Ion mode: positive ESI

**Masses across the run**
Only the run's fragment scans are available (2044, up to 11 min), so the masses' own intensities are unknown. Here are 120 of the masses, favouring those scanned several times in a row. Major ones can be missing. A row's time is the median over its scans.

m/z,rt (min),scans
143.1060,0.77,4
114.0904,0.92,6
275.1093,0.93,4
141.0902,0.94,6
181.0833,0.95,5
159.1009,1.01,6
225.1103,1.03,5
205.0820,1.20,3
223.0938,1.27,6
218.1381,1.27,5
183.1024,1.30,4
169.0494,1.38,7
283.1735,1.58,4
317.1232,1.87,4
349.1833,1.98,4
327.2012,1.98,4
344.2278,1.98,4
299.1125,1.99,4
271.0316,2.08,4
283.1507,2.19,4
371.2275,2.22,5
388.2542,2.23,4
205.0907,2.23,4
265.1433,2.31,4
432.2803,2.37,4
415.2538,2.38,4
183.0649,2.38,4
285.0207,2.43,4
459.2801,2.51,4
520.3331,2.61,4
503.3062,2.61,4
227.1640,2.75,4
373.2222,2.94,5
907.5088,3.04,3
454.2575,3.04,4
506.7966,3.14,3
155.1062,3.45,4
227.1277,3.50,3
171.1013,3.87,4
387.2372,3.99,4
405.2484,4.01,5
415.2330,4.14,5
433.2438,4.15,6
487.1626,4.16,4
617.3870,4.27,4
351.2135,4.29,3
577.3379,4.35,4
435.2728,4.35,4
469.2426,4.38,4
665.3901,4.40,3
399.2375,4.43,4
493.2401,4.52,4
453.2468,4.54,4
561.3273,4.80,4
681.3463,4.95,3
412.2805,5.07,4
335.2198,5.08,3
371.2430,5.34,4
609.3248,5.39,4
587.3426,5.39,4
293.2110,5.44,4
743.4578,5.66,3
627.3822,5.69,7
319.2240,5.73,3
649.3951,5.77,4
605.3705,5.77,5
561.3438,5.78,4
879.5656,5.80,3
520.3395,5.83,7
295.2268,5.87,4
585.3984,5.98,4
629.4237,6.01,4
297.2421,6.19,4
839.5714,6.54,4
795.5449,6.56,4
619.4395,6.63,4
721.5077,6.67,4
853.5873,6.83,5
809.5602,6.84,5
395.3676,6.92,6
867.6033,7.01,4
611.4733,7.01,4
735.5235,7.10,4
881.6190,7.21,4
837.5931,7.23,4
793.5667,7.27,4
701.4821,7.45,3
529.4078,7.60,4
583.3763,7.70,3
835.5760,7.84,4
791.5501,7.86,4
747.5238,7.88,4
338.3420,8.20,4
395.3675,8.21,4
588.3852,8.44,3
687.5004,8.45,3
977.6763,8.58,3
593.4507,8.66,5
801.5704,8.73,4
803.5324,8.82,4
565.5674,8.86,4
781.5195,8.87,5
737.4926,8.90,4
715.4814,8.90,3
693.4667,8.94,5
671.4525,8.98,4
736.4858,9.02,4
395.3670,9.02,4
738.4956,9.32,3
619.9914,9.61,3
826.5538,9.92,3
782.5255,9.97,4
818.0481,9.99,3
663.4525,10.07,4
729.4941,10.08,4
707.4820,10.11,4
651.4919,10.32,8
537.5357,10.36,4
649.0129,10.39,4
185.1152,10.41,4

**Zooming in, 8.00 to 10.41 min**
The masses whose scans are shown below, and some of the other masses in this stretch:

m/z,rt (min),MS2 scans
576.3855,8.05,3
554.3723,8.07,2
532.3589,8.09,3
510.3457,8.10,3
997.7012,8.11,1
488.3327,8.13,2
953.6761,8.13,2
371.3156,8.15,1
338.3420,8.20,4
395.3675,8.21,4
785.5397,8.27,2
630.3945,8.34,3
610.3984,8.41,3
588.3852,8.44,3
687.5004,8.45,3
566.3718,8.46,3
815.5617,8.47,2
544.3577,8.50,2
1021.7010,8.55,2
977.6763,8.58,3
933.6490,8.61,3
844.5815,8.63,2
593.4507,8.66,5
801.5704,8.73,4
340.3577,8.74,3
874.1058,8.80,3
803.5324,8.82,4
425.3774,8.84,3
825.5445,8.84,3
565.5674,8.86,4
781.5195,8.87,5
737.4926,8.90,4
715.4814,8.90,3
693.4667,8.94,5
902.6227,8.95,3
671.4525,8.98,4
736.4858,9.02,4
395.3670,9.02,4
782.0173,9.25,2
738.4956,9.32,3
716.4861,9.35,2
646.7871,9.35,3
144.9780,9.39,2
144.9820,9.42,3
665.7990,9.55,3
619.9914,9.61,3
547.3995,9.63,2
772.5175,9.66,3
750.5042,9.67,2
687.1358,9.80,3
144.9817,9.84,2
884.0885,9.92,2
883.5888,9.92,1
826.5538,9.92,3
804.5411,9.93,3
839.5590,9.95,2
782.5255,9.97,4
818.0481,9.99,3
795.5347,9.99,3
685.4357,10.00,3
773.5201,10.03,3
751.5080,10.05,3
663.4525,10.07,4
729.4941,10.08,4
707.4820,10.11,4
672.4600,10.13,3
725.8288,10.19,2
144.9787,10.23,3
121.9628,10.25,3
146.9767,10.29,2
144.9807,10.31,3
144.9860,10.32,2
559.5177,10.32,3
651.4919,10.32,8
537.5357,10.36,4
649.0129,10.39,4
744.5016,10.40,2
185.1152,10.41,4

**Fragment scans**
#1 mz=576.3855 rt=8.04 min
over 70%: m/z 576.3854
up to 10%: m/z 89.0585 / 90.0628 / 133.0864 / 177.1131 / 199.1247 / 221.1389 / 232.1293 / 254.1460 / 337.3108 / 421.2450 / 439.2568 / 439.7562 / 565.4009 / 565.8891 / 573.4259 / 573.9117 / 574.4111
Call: Small ions: 89.0585 C4H9O2+. Commonly read as 89.0585 (polyethylene glycol unit), though other structures fit.

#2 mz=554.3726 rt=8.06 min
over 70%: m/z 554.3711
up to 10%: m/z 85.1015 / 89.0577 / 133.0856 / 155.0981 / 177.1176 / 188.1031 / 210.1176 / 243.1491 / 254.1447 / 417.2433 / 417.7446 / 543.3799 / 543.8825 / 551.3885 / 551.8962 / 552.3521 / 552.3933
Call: Small ions: 133.0856 C6H13O3+, 85.1015 C6H13+. Commonly read as 133.0856 (polyethylene glycol unit), though other structures fit.

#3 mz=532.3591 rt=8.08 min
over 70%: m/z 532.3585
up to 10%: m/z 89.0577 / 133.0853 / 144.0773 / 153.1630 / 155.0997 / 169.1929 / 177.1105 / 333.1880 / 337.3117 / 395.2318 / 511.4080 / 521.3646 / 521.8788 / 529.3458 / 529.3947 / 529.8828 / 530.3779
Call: Small ions: 153.1630 C11H21+, 133.0853 C6H13O3+. Commonly read as 133.0853 (polyethylene glycol unit), though other structures fit.

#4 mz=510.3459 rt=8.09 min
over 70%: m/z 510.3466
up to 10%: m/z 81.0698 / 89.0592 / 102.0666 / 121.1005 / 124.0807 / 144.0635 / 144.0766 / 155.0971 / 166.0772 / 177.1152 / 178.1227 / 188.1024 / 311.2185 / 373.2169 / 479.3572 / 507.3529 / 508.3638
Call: Ion formula probably C25H54NO5P2+. A better scan would help confirm this.

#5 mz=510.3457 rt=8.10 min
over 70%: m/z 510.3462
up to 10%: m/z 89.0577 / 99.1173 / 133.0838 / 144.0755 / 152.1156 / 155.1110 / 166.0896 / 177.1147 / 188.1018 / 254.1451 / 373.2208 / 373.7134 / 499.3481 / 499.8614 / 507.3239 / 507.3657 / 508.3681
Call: Ion formula probably C25H54NO5P2+. A better scan would help confirm this.

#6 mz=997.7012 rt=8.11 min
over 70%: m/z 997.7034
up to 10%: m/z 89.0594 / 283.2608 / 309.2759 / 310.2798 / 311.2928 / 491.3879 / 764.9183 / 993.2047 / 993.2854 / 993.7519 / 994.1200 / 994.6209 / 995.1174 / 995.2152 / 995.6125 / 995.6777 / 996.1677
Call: Small ions: 89.0594 C4H9O2+. Commonly read as 89.0594 (polyethylene glycol unit), though other structures fit.

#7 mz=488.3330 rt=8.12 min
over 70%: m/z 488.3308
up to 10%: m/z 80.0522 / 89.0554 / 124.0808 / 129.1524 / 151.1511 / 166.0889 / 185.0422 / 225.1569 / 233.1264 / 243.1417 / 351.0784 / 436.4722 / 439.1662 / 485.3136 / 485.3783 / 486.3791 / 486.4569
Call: Unassigned.

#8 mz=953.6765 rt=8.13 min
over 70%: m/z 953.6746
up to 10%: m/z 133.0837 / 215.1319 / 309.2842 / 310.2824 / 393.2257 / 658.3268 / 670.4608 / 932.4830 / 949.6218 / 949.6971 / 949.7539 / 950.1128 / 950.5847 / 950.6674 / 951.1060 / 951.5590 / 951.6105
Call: Ion formula C48H98NaO16+; adduct and structure open. Another ion of the same compound would help confirm this.

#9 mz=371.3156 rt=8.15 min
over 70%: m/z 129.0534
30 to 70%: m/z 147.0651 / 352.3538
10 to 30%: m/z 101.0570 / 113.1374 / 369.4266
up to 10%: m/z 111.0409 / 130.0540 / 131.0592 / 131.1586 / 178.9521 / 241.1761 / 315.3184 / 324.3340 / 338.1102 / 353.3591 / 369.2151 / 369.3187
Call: [M+H]+ of C22H42O4, probably Di(2-ethylhexyl) adipate, CCCCC(CC)COC(=O)CCCCC(=O)OCC(CC)CCCC. Likely class: Fatty Acyls. A better scan would help confirm this.
Peak assignments:
- 147.0651 C6H11O4+
- 129.0534 C6H9O3+
Chance of each structure for C22H42O4 [M+H]+:
- Di(2-ethylhexyl) adipate, CCCCC(CC)COC(=O)CCCCC(=O)OCC(CC)CCCC, p=81%
- other, p=19%

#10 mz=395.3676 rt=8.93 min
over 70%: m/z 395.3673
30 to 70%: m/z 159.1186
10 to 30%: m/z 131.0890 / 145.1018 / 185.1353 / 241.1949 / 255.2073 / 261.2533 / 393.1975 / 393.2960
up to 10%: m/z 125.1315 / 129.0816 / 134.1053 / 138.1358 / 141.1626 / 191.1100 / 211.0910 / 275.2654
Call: Ion formula probably C29H47+. A better scan would help confirm this.

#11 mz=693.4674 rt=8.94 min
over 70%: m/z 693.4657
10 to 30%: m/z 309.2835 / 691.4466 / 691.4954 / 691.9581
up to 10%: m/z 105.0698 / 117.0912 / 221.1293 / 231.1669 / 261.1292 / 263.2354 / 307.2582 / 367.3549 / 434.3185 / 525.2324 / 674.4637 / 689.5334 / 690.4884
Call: Small ions: 117.0912 C6H13O2+, 105.0698 C8H9+.

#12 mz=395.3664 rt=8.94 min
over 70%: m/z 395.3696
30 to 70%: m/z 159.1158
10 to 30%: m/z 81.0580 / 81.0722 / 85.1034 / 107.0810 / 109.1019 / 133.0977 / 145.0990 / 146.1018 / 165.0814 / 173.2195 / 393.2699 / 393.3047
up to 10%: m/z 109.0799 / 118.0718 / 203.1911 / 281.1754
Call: Small ions: 159.1158 C12H15+, 107.0810 C3H11N2O2+.

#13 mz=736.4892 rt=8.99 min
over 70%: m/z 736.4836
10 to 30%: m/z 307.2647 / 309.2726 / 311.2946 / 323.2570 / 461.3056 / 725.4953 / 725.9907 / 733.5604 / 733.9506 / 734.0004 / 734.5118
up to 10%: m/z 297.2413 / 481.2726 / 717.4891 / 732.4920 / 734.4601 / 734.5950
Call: Ion formula probably C39H72NNaO8P+.

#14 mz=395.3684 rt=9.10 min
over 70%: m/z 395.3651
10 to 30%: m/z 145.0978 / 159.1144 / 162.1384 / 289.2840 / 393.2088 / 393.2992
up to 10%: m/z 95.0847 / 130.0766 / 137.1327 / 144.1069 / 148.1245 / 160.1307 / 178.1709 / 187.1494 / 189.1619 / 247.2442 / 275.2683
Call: Ion formula C29H47+; adduct and structure open. A better scan would help confirm this.

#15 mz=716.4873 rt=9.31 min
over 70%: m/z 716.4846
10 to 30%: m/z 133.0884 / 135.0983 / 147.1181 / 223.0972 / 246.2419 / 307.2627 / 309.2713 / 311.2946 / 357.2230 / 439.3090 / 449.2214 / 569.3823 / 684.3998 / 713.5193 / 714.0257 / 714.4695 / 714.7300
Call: Ion formula probably C38H71NO9P+. A better scan would help confirm this.

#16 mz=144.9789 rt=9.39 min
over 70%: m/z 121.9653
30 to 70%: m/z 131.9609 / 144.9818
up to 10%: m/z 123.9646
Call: Reads as inorganic or metal-containing ion. A better scan would help confirm this.

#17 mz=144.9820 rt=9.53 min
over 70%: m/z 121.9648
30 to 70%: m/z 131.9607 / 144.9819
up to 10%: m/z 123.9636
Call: Reads as inorganic or metal-containing ion.

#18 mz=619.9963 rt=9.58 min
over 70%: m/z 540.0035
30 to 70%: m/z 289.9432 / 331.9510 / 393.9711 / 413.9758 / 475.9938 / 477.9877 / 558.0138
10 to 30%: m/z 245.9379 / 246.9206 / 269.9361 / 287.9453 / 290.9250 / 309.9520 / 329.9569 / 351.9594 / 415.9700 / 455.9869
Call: Reads as inorganic or metal-containing ion.

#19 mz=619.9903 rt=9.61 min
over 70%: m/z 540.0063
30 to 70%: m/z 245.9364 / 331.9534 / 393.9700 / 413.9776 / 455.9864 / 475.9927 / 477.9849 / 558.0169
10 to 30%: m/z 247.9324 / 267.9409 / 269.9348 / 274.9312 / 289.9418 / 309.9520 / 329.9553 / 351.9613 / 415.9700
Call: Reads as inorganic or metal-containing ion.

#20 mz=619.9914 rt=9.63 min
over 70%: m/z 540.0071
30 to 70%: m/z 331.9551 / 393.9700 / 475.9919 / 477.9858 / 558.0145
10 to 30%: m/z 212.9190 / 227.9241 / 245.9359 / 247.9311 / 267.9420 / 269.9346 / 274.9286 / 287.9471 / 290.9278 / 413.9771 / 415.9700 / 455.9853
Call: Reads as inorganic or metal-containing ion.

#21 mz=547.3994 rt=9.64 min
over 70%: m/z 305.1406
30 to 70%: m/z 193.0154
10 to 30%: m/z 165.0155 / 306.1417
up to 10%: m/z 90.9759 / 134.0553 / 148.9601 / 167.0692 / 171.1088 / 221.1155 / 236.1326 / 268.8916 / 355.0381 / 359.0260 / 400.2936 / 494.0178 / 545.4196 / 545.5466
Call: Ion C33H55O6+, likely [M+H]+ of C33H54O6; structure open.

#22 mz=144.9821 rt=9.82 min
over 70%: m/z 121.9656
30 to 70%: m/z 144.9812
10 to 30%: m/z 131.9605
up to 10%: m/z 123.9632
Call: Reads as inorganic or metal-containing ion.

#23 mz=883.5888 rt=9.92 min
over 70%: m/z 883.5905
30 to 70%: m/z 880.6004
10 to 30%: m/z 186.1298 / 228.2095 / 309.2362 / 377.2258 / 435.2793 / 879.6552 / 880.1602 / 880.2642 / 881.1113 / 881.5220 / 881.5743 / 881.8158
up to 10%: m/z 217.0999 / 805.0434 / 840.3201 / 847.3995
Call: Not annotated.

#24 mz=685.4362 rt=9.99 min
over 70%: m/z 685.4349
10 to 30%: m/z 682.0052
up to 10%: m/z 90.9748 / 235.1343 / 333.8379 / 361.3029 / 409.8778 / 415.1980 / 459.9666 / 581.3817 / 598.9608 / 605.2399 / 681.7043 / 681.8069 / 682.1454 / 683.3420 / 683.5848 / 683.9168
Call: Ion formula C42H63NaO4P+; adduct and structure open. Another ion of the same compound would help confirm this.

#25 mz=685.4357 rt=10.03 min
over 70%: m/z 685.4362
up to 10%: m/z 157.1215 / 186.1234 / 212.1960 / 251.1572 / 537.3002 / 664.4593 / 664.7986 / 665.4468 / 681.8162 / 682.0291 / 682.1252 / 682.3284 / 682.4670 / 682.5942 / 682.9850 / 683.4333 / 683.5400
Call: Ion formula probably C42H63NaO4P+. Another ion of the same compound would help confirm this.

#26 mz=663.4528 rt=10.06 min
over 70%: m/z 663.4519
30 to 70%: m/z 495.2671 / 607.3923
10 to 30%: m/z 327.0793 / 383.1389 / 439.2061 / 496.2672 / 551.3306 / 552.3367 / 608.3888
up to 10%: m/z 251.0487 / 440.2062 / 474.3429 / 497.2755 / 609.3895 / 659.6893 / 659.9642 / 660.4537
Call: Ion formula C42H64O4P+; adduct and structure open. A better scan would help confirm this.

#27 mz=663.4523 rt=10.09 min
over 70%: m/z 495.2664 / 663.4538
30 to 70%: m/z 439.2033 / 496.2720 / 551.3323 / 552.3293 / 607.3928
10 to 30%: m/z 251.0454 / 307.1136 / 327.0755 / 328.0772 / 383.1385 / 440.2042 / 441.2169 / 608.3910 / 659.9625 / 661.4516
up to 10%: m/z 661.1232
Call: Ion formula C42H64O4P+; adduct and structure open. A better scan would help confirm this.

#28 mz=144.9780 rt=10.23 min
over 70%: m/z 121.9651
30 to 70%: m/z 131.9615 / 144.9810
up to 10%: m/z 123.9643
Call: Reads as inorganic or metal-containing ion.

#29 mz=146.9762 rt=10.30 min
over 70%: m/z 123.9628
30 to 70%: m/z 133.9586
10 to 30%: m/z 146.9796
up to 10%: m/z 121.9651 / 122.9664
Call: Reads as inorganic or metal-containing ion.

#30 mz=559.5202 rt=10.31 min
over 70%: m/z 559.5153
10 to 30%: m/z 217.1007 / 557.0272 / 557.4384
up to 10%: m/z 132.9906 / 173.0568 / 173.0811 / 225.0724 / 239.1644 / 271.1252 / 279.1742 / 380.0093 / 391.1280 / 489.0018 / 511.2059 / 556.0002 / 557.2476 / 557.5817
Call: Ion formula probably C34H68N2NaO2+. Another ion of the same compound would help confirm this.

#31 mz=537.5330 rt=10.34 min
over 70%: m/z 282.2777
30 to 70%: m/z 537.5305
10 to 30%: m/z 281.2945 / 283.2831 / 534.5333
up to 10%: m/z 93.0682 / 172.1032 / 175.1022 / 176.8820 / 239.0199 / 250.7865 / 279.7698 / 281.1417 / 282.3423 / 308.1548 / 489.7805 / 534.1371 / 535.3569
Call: [M+H]+ of C34H68N2O2; a weak lead is N-[2-(hexadecanoylamino)ethyl]hexadecanamide, CCCCCCCCCCCCCCCC(=O)NCCNC(=O)CCCCCCCCCCCCCCC or something close to it. Likely class: Fatty Acyls. A better scan would help confirm this.
Peak assignments:
- 537.5305 precursor
- 282.2777 C18H36NO+
- 281.2945 C18H37N2+

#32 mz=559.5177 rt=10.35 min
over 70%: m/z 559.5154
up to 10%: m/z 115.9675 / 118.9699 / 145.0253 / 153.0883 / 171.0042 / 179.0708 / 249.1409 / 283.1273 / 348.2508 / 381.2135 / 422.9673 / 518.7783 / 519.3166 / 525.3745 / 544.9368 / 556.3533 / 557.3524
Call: Elutes with scan 31, and together they fit one molecule, C34H68N2O2, as [M+H]+ there and [M+Na]+ here. So this ion is probably C34H68N2NaO2+.

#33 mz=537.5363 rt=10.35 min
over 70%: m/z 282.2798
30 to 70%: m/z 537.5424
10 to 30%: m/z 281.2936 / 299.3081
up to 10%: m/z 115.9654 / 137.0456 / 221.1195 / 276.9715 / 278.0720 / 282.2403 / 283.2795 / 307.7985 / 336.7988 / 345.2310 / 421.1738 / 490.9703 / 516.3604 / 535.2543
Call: Ion formula C34H69N2O2+; adduct and structure open. A better scan would help confirm this.

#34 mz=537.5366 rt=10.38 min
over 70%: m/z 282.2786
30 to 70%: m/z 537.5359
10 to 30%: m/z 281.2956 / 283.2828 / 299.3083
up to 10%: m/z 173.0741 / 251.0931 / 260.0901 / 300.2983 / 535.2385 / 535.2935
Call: [M+H]+ of C34H68N2O2; a weak lead is N-[2-(hexadecanoylamino)ethyl]hexadecanamide, CCCCCCCCCCCCCCCC(=O)NCCNC(=O)CCCCCCCCCCCCCCC or something close to it. Likely class: Fatty Acyls.
Peak assignments:
- 537.5359 precursor
- 282.2786 C18H36NO+

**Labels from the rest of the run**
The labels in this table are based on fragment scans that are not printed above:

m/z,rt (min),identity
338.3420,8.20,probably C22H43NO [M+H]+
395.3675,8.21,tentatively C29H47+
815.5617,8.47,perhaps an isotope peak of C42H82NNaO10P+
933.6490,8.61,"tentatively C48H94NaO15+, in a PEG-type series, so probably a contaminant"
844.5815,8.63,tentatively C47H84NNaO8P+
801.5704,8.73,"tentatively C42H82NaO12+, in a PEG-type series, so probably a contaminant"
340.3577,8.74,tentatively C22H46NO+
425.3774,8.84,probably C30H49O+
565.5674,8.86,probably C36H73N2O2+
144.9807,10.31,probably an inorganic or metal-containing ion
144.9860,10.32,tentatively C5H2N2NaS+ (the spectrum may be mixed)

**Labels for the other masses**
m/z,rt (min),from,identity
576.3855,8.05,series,"likely an ethoxylated polymer, one of a series 44.026 Da apart in neutral mass"
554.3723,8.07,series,"likely an ethoxylated polymer, one of a series 44.026 Da apart in neutral mass"
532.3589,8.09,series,"likely an ethoxylated polymer, one of a series 44.026 Da apart in neutral mass"
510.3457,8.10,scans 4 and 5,"tentatively C25H54NO5P2+, in a PEG-type series, so probably a contaminant"
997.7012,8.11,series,"likely an ethoxylated polymer, one of a series 44.026 Da apart in neutral mass"
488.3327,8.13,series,"likely an ethoxylated polymer, one of a series 44.026 Da apart in neutral mass"
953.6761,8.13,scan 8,"probably C48H98NaO16+, in a PEG-type series, so probably a contaminant"
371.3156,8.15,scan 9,"likely Di(2-ethylhexyl) adipate, C22H42O4 [M+H]+, usually a lab contaminant"
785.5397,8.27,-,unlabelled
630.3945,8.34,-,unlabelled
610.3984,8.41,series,"likely an ethoxylated polymer, one of a series 44.026 Da apart in neutral mass"
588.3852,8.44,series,"likely an ethoxylated polymer, one of a series 44.026 Da apart in neutral mass"
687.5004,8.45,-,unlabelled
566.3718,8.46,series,"likely an ethoxylated polymer, one of a series 44.026 Da apart in neutral mass"
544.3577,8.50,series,"likely an ethoxylated polymer, one of a series 44.026 Da apart in neutral mass"
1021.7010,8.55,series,"likely an ethoxylated polymer, one of a series 44.026 Da apart in neutral mass"
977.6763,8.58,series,"likely an ethoxylated polymer, one of a series 44.026 Da apart in neutral mass"
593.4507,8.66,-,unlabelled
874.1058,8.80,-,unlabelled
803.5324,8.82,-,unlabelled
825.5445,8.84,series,"likely an ethoxylated polymer, one of a series 44.026 Da apart in neutral mass"
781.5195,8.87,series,"likely an ethoxylated polymer, one of a series 44.026 Da apart in neutral mass"
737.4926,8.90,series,"likely an ethoxylated polymer, one of a series 44.026 Da apart in neutral mass"
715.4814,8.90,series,"likely an ethoxylated polymer, one of a series 44.026 Da apart in neutral mass"
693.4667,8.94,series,"likely an ethoxylated polymer, one of a series 44.026 Da apart in neutral mass"
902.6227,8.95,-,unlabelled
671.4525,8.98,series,"likely an ethoxylated polymer, one of a series 44.026 Da apart in neutral mass"
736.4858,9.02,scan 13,tentatively C39H72NNaO8P+
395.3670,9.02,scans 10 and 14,tentatively C29H47+
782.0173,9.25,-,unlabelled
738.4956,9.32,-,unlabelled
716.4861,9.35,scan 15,tentatively C38H71NO9P+
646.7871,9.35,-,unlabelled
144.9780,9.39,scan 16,probably an inorganic or metal-containing ion
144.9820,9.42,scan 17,probably an inorganic or metal-containing ion
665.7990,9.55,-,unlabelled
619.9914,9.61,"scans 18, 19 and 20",probably an inorganic or metal-containing ion
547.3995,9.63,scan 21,probably C33H54O6 [M+H]+
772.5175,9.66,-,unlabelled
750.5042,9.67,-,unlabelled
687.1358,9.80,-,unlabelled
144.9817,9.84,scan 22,probably an inorganic or metal-containing ion
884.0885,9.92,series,"likely an ethoxylated polymer, one of a series 44.026 Da apart in neutral mass"
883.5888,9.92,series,"likely an ethoxylated polymer, one of a series 44.026 Da apart in neutral mass"
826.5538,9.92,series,"likely an ethoxylated polymer, one of a series 44.026 Da apart in neutral mass"
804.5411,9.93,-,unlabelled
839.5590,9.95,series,"likely an ethoxylated polymer, one of a series 44.026 Da apart in neutral mass"
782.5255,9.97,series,"likely an ethoxylated polymer, one of a series 44.026 Da apart in neutral mass"
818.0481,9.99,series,"likely an ethoxylated polymer, one of a series 44.026 Da apart in neutral mass"
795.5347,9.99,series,"likely an ethoxylated polymer, one of a series 44.026 Da apart in neutral mass"
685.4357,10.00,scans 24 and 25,probably C42H63NaO4P+
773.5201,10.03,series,"likely an ethoxylated polymer, one of a series 44.026 Da apart in neutral mass"
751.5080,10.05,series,"likely an ethoxylated polymer, one of a series 44.026 Da apart in neutral mass"
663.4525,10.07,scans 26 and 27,probably C42H64O4P+
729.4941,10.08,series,"likely an ethoxylated polymer, one of a series 44.026 Da apart in neutral mass"
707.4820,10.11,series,"likely an ethoxylated polymer, one of a series 44.026 Da apart in neutral mass"
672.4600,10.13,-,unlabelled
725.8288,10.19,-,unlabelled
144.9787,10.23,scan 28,probably an inorganic or metal-containing ion
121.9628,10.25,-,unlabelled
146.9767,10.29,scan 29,probably an inorganic or metal-containing ion
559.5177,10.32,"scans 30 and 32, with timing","probably [M+Na]+ of the molecule that gives 537.5357 (tentatively N-[2-(hexadecanoylamino)ethyl]hexadecanamide or an isomer), usually a lab contaminant"
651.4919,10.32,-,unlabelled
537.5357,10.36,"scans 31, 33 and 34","tentatively N-[2-(hexadecanoylamino)ethyl]hexadecanamide or an isomer, C34H68N2O2 [M+H]+, usually a lab contaminant"
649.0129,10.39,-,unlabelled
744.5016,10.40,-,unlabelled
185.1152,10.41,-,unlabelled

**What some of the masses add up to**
- At 10.36 min, 2 masses probably come from one molecule, tentatively N-[2-(hexadecanoylamino)ethyl]hexadecanamide or an isomer (C34H68N2O2), usually a lab contaminant: 537.5357 [M+H]+ and 559.5177 [M+Na]+.